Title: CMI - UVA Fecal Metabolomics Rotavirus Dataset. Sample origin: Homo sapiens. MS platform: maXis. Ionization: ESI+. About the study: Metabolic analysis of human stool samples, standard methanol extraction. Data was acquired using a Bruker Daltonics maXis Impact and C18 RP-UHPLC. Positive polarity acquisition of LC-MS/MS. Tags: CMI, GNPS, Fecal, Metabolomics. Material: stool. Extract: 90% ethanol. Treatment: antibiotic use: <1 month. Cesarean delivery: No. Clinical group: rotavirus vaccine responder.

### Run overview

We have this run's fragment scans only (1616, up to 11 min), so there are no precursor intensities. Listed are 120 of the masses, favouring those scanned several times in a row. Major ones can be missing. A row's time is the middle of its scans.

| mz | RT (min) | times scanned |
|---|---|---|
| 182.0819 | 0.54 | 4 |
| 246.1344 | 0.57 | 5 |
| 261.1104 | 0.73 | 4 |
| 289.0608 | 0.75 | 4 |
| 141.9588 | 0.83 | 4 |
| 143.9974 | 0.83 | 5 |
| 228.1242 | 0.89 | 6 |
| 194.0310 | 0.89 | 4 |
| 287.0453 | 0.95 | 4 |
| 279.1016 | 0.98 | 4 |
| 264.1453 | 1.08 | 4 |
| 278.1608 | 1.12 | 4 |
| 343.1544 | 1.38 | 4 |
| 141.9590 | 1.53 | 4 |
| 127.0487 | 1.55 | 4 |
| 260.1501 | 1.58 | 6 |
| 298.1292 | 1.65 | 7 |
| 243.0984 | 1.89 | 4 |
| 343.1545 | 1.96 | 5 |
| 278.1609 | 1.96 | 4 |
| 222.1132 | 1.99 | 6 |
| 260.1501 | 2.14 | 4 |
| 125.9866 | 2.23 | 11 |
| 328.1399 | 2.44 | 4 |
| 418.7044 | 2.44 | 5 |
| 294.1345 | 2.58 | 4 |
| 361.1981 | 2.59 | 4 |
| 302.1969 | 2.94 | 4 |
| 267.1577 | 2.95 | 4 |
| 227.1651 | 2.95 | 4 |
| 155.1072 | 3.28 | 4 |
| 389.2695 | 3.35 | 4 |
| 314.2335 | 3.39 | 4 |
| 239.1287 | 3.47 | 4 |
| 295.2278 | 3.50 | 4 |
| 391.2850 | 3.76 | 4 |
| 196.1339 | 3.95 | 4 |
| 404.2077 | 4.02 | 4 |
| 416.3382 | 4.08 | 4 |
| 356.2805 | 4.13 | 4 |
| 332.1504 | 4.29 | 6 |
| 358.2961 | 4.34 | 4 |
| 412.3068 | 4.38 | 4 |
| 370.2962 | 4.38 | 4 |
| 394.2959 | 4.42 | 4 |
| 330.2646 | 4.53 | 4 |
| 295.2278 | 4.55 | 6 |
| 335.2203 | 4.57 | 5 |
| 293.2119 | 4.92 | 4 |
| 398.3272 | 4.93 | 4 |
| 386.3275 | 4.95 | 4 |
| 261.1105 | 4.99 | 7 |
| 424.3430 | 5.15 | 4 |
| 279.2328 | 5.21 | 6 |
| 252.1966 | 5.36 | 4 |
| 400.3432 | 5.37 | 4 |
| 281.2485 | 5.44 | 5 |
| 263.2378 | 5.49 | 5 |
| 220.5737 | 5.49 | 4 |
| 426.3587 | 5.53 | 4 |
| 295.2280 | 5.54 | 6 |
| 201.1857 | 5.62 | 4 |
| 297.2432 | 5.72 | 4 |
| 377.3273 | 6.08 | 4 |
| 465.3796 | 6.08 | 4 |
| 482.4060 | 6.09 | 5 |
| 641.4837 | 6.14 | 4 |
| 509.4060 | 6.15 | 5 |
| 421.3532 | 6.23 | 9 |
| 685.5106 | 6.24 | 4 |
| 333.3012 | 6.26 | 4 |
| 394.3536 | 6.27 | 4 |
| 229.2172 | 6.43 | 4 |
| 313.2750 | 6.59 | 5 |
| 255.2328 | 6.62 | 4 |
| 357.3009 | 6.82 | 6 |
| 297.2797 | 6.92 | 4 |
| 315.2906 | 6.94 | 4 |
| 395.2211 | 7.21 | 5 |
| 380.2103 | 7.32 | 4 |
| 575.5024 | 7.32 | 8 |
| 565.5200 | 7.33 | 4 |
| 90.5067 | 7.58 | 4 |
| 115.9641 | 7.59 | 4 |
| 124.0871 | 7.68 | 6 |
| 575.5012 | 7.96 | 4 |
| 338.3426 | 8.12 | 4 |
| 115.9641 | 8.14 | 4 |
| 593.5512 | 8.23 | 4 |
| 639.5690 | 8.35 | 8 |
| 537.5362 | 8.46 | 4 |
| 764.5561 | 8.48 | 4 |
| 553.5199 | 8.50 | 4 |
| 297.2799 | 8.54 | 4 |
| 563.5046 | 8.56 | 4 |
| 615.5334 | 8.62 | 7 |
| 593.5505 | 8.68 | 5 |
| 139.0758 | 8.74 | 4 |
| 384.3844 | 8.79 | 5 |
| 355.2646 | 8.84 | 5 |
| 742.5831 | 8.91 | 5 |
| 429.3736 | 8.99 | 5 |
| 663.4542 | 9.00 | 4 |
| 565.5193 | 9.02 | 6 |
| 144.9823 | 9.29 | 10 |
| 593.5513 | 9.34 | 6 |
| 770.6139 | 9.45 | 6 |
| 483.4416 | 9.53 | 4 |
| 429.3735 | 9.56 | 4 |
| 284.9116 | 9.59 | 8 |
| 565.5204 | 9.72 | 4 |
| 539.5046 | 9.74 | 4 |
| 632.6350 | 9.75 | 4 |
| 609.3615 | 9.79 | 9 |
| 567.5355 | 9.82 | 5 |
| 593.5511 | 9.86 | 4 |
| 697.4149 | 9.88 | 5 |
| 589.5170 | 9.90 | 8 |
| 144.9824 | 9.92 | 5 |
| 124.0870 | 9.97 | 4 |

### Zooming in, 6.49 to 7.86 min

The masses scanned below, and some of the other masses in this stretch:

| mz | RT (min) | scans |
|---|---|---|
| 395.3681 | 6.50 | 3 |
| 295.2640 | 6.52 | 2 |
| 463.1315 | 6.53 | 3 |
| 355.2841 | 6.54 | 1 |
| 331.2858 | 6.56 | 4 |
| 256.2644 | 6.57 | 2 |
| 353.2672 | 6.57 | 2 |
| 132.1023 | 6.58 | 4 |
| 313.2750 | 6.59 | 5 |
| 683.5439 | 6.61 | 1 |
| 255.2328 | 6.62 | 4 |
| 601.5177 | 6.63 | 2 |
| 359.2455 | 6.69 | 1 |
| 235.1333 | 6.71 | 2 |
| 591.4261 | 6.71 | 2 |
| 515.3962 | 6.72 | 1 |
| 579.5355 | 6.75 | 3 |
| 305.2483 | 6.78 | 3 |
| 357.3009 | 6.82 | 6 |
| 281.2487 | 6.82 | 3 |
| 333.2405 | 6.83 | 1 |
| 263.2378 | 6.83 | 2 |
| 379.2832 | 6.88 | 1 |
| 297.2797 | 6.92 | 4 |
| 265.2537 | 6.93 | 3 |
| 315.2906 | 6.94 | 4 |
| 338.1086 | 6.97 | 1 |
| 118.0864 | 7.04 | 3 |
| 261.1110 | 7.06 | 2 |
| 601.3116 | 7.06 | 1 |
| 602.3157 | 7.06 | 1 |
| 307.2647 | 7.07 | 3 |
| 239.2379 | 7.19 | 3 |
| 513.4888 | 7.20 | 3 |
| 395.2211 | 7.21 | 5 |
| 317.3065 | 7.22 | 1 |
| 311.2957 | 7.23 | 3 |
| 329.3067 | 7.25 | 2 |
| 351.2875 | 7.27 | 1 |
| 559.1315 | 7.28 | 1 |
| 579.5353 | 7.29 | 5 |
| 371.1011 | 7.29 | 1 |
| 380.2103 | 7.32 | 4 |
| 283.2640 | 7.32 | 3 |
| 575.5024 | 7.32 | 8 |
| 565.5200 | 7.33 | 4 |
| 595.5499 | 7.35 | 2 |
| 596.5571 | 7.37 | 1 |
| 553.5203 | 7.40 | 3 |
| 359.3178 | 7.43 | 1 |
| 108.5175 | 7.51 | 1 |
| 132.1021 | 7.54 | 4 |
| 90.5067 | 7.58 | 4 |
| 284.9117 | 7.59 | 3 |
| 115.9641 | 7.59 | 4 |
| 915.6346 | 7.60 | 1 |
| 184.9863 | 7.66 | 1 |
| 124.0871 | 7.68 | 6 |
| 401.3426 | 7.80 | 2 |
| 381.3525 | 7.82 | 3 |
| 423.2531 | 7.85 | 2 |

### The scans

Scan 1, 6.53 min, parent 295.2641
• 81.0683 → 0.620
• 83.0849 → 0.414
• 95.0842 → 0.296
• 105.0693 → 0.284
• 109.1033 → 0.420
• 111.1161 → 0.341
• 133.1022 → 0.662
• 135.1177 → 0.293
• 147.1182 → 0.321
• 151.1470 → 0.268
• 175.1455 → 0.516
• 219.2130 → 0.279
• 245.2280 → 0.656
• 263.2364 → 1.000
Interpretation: Composition C19H35O2+; not identified further.

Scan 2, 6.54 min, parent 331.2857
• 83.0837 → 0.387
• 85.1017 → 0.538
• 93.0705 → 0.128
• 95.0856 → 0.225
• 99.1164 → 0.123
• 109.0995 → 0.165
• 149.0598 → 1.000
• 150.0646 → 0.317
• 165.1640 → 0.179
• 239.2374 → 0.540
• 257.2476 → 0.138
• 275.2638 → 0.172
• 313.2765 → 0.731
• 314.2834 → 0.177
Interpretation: Composition C19H39O4+; not identified further.

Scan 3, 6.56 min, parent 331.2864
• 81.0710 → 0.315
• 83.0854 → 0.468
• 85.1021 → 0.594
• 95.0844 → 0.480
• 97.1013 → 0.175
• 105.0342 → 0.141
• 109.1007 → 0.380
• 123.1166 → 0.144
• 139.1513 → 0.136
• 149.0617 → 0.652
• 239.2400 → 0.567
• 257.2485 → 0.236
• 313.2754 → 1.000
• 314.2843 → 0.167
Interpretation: Composition C19H39O4+; not identified further. A better scan would help confirm this. Confidence 0.96.
Peak formulas, by exact mass: m/z 81.0710 C6H9+; m/z 83.0854 C6H11+; m/z 85.1021 C6H13+; m/z 97.1013 C7H13+; m/z 109.1007 C8H13+; m/z 123.1166 C9H15+; m/z 257.2485 C16H33O2+ (C3H6O2 lost); m/z 313.2754 C19H37O3+ (H2O lost)

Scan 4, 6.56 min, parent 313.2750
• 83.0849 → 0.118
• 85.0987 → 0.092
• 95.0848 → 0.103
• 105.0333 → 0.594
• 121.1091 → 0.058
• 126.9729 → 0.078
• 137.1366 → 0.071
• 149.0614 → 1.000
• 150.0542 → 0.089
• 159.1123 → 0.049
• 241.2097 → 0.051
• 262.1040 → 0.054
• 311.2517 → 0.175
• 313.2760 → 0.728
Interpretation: Ion formula probably C19H37O3+. A better scan would help confirm this.

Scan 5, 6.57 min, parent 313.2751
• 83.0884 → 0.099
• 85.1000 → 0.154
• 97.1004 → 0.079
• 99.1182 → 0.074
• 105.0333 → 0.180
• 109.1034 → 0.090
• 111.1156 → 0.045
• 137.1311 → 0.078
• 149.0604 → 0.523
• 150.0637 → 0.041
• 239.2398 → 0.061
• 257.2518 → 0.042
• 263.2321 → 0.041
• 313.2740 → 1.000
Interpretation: Ion formula probably C19H37O3+.

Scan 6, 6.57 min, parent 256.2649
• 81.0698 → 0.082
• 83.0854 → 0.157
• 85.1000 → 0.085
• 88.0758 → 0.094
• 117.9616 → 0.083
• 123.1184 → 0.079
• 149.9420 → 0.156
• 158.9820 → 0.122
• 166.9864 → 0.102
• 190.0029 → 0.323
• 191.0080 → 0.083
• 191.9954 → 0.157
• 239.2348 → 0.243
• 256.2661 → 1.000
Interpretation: Fragments with one fitting formula: 88.0758 C4H10NO+, 83.0854 C6H11+.

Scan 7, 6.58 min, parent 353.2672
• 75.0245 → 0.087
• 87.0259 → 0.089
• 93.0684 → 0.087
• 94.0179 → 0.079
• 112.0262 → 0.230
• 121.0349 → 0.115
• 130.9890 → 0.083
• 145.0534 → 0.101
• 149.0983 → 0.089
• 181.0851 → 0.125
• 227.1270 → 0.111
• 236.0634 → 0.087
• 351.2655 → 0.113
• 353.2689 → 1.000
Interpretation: Composition C19H38NaO4+; not identified further. This ion alone may not settle the call.

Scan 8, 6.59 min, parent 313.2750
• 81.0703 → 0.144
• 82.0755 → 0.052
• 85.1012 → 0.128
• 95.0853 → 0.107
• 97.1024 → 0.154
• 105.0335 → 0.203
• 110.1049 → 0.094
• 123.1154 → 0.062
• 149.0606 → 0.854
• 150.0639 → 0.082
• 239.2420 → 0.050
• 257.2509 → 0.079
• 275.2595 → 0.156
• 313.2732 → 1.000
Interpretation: Ion formula probably C19H37O3+.

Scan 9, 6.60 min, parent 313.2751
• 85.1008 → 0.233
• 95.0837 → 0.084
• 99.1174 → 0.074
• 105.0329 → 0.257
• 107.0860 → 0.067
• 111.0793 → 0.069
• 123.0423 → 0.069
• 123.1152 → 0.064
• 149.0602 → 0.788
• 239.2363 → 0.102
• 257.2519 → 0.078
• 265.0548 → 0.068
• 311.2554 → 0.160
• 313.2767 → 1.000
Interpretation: Fragments with one fitting formula: 107.0860 C8H11+, 99.1174 C7H15+, 85.1008 C6H13+.

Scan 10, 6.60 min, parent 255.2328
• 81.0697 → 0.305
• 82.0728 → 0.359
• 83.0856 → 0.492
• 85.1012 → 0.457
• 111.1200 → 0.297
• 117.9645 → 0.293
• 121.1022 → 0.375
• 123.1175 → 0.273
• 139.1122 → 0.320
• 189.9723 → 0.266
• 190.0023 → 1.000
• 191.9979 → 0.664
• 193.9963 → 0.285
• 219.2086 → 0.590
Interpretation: Ion formula probably C16H31O2+. Much of the strong signal is not assigned to this ion.

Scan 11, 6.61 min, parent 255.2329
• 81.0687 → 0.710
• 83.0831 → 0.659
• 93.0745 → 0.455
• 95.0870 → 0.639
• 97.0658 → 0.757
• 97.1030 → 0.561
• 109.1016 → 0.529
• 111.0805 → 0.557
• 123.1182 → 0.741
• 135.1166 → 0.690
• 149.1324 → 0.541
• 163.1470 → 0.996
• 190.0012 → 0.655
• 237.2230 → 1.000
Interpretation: Composition C16H31O2+; not identified further. Much of the strong signal is not assigned to this ion.

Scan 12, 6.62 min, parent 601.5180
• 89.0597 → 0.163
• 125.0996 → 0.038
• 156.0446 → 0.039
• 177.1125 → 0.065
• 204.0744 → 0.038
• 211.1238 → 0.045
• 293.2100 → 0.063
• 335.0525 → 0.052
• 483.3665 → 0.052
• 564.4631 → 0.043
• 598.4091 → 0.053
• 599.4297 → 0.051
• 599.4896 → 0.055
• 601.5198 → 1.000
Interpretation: Fragments with one fitting formula: 89.0597 C4H9O2+. Possible markers: 89.0597 (polyethylene glycol unit).

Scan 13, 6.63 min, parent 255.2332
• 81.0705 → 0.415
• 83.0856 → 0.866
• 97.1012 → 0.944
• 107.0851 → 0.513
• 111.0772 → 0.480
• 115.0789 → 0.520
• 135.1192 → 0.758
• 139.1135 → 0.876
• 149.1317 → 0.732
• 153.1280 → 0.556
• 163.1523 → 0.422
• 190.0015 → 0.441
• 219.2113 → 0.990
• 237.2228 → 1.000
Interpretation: Composition C16H31O2+; not identified further.

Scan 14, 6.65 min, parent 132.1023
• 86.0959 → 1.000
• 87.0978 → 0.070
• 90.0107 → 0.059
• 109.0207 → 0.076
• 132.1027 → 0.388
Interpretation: Tentatively Leucine, CC(C)CC(N)C(=O)O or a related isomer (C6H13NO2, [M+H]+). Confidence 0.65. Class: Carboxylic acids and derivatives.
Peak formulas, by exact mass: m/z 86.0959 C5H12N+ (CH2O2 lost); m/z 132.1027 C6H14NO2+ (precursor)

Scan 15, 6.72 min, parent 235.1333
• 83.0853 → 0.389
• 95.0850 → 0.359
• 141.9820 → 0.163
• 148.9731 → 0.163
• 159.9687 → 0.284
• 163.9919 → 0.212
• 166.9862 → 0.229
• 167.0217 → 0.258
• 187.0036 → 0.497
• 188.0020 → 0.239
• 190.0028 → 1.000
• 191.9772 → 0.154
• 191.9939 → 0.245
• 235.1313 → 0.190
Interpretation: Ion formula probably C14H19O3+. Much of the strong signal is not assigned to this ion.

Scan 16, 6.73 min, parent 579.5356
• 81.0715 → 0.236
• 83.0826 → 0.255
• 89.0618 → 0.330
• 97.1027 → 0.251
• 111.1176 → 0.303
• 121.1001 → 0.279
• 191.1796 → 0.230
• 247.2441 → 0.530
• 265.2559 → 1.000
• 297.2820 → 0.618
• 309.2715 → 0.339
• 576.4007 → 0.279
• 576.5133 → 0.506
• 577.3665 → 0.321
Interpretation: Fragments with one fitting formula: 111.1176 C8H15+.

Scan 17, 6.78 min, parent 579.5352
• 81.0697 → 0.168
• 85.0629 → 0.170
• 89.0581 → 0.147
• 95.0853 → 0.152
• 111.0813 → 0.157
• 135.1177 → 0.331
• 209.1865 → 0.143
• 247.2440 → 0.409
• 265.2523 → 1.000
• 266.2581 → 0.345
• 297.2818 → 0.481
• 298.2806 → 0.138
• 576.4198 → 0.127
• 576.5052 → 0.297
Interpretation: Ion formula probably C37H71O4+.

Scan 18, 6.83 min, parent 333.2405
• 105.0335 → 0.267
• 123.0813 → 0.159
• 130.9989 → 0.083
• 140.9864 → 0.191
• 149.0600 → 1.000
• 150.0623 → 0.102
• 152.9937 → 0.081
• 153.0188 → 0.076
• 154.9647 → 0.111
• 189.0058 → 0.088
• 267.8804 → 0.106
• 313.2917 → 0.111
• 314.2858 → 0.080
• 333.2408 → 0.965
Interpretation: Ion formula probably C19H34NaO3+. This ion alone may not settle the call.

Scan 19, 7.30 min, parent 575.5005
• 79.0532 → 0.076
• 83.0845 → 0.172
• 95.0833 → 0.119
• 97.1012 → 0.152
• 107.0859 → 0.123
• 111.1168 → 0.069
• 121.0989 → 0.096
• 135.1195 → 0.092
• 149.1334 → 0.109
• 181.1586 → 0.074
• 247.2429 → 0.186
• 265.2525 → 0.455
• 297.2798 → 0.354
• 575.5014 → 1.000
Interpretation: Fragments with one fitting formula: 111.1168 C8H15+, 107.0859 C8H11+, 97.1012 C7H13+. Candidate ion formulas, none certain: C32H67N2O6+, score 0.21.

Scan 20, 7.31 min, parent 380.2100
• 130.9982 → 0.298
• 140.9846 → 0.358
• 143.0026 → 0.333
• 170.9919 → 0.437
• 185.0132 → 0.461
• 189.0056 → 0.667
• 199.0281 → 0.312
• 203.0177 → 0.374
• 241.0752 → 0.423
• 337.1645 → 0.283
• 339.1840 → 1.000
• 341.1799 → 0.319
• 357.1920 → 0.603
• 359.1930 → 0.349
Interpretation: Likely metal adduct ion. Confidence 0.67.

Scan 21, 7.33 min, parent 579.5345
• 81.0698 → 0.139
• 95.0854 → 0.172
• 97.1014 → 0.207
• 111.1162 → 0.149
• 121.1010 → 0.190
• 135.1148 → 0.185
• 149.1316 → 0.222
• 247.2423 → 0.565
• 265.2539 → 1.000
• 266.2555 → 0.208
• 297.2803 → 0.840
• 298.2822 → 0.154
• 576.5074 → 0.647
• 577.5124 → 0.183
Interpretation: Ion formula probably C37H71O4+. Confidence 0.61.
Peak formulas, by exact mass: m/z 81.0698 C6H9+; m/z 95.0854 C7H11+; m/z 97.1014 C7H13+; m/z 111.1162 C8H15+; m/z 121.1010 C9H13+; m/z 247.2423 C18H31+; m/z 265.2539 C18H33O+; m/z 297.2803 C19H37O2+

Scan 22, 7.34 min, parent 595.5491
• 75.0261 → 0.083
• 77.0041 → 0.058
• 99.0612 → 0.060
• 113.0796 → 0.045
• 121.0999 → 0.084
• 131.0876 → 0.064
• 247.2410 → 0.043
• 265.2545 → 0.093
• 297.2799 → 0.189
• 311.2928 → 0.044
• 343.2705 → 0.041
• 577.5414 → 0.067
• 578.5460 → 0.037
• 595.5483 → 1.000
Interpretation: No annotation.

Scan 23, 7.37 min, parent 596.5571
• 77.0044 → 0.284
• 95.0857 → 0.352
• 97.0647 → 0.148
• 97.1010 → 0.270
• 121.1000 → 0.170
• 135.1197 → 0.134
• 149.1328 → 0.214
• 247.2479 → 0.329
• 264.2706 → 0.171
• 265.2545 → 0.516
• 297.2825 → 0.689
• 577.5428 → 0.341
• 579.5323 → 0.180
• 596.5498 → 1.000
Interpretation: Fragments with one fitting formula: 149.1328 C11H17+, 97.1010 C7H13+, 97.0647 C6H9O+, 95.0857 C7H11+.

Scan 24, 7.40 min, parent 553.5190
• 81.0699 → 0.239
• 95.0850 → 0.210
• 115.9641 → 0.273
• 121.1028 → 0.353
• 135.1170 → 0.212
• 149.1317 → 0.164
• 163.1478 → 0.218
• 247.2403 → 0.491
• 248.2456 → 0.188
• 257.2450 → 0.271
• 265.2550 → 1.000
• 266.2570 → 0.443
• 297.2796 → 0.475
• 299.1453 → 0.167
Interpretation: Ion formula probably C35H69O4+.

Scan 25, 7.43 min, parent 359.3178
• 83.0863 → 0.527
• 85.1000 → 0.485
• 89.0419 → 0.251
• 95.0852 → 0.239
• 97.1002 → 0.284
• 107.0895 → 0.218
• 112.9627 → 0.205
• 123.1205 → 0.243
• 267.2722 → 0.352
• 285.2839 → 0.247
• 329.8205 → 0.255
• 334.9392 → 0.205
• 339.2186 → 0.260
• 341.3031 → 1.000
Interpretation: Ion formula probably C21H43O4+. Much of the strong signal is not assigned to this ion.

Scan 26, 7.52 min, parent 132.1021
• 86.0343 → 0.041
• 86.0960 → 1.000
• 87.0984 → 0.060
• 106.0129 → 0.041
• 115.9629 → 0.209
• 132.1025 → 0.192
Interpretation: Tentatively Leucine, CC(C)CC(N)C(=O)O or a related isomer (C6H13NO2, [M+H]+). Confidence 0.52. Class: Carboxylic acids and derivatives.
Peak formulas, by exact mass: m/z 86.0960 C5H12N+ (CH2O2 lost); m/z 132.1025 C6H14NO2+ (precursor)

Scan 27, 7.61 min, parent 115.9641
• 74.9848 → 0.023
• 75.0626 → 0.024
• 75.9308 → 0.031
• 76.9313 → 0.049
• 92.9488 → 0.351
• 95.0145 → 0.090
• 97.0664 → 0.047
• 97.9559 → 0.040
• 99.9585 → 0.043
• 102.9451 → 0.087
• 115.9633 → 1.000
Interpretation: Likely inorganic or metal-containing ion. Confidence 0.80.

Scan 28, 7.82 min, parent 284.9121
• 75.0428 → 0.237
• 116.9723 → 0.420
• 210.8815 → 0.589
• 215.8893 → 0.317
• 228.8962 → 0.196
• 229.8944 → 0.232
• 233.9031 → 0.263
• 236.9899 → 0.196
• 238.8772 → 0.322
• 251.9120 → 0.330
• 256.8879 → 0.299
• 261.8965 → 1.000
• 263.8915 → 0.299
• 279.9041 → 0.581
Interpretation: Likely inorganic or metal-containing ion. Confidence 0.65.

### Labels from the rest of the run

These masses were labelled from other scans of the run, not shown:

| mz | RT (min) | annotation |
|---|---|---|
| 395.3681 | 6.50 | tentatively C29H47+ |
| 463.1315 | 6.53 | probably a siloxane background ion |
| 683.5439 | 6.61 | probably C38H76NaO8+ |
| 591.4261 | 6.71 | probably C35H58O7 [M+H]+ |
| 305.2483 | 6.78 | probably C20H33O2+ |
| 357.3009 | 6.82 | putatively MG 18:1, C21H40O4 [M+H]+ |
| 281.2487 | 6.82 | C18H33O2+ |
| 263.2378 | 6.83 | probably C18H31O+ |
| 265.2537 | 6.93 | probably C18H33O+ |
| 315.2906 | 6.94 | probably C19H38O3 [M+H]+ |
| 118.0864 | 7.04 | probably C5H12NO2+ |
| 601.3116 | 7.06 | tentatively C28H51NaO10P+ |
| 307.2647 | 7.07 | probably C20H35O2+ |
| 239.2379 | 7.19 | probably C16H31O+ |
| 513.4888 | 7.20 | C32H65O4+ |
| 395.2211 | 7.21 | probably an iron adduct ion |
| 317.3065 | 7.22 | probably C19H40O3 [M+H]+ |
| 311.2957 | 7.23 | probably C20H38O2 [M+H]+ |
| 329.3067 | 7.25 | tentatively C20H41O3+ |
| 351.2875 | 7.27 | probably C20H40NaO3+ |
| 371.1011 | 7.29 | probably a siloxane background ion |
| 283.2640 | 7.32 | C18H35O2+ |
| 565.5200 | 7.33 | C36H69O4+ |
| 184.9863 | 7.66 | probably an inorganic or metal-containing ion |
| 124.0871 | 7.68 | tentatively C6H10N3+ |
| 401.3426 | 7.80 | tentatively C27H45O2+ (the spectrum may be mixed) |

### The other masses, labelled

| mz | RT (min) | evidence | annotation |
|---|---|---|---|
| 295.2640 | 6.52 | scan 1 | probably C19H35O2+ |
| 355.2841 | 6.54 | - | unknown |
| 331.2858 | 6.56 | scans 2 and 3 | probably C19H39O4+ |
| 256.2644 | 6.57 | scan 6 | unknown |
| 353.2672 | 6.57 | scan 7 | probably C19H38NaO4+ |
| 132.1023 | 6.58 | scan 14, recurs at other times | tentatively Leucine or an isomer, C6H13NO2 [M+H]+ (perhaps background, or a peak's tail) |
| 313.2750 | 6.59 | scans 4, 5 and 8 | tentatively C19H37O3+ |
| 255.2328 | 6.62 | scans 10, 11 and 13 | tentatively C16H31O2+ (the spectrum may be mixed) |
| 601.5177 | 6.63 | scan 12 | unknown |
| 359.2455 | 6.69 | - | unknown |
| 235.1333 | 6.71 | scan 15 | tentatively C14H19O3+ (the spectrum may be mixed) |
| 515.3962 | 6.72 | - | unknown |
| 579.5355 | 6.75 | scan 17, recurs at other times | tentatively C37H71O4+ (perhaps background, or a peak's tail) |
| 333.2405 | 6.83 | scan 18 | tentatively C19H34NaO3+ |
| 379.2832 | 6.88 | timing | probably [M+Na]+ of the molecule that gives 357.3009 (putatively MG 18:1) |
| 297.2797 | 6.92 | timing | probably [M+H-H2O]+ of the molecule that gives 315.2906 (C19H38O3) |
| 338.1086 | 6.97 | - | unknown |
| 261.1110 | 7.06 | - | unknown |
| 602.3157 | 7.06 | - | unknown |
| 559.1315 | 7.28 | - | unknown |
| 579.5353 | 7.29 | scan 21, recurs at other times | tentatively C37H71O4+ (perhaps background, or a peak's tail) |
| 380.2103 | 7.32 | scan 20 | probably a metal adduct ion |
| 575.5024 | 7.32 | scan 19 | unknown |
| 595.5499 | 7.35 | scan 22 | unknown |
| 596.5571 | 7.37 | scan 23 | unknown |
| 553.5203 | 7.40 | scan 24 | tentatively C35H69O4+ |
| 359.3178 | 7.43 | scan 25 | tentatively C21H43O4+ (the spectrum may be mixed) |
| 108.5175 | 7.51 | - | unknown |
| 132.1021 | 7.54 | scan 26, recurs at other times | tentatively Leucine or an isomer, C6H13NO2 [M+H]+ (perhaps background, or a peak's tail) |
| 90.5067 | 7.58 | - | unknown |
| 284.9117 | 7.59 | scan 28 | probably an inorganic or metal-containing ion |
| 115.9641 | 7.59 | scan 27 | probably an inorganic or metal-containing ion |
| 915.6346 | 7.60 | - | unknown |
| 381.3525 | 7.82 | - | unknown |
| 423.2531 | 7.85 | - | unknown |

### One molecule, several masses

- At 6.82 min, 2 masses probably come from one molecule, putatively MG 18:1 (C21H40O4): 357.3009 [M+H]+ and 379.2832 [M+Na]+.
- At 6.94 min, 2 masses probably come from one molecule, C19H38O3: 315.2906 [M+H]+ and 297.2797 [M+H-H2O]+.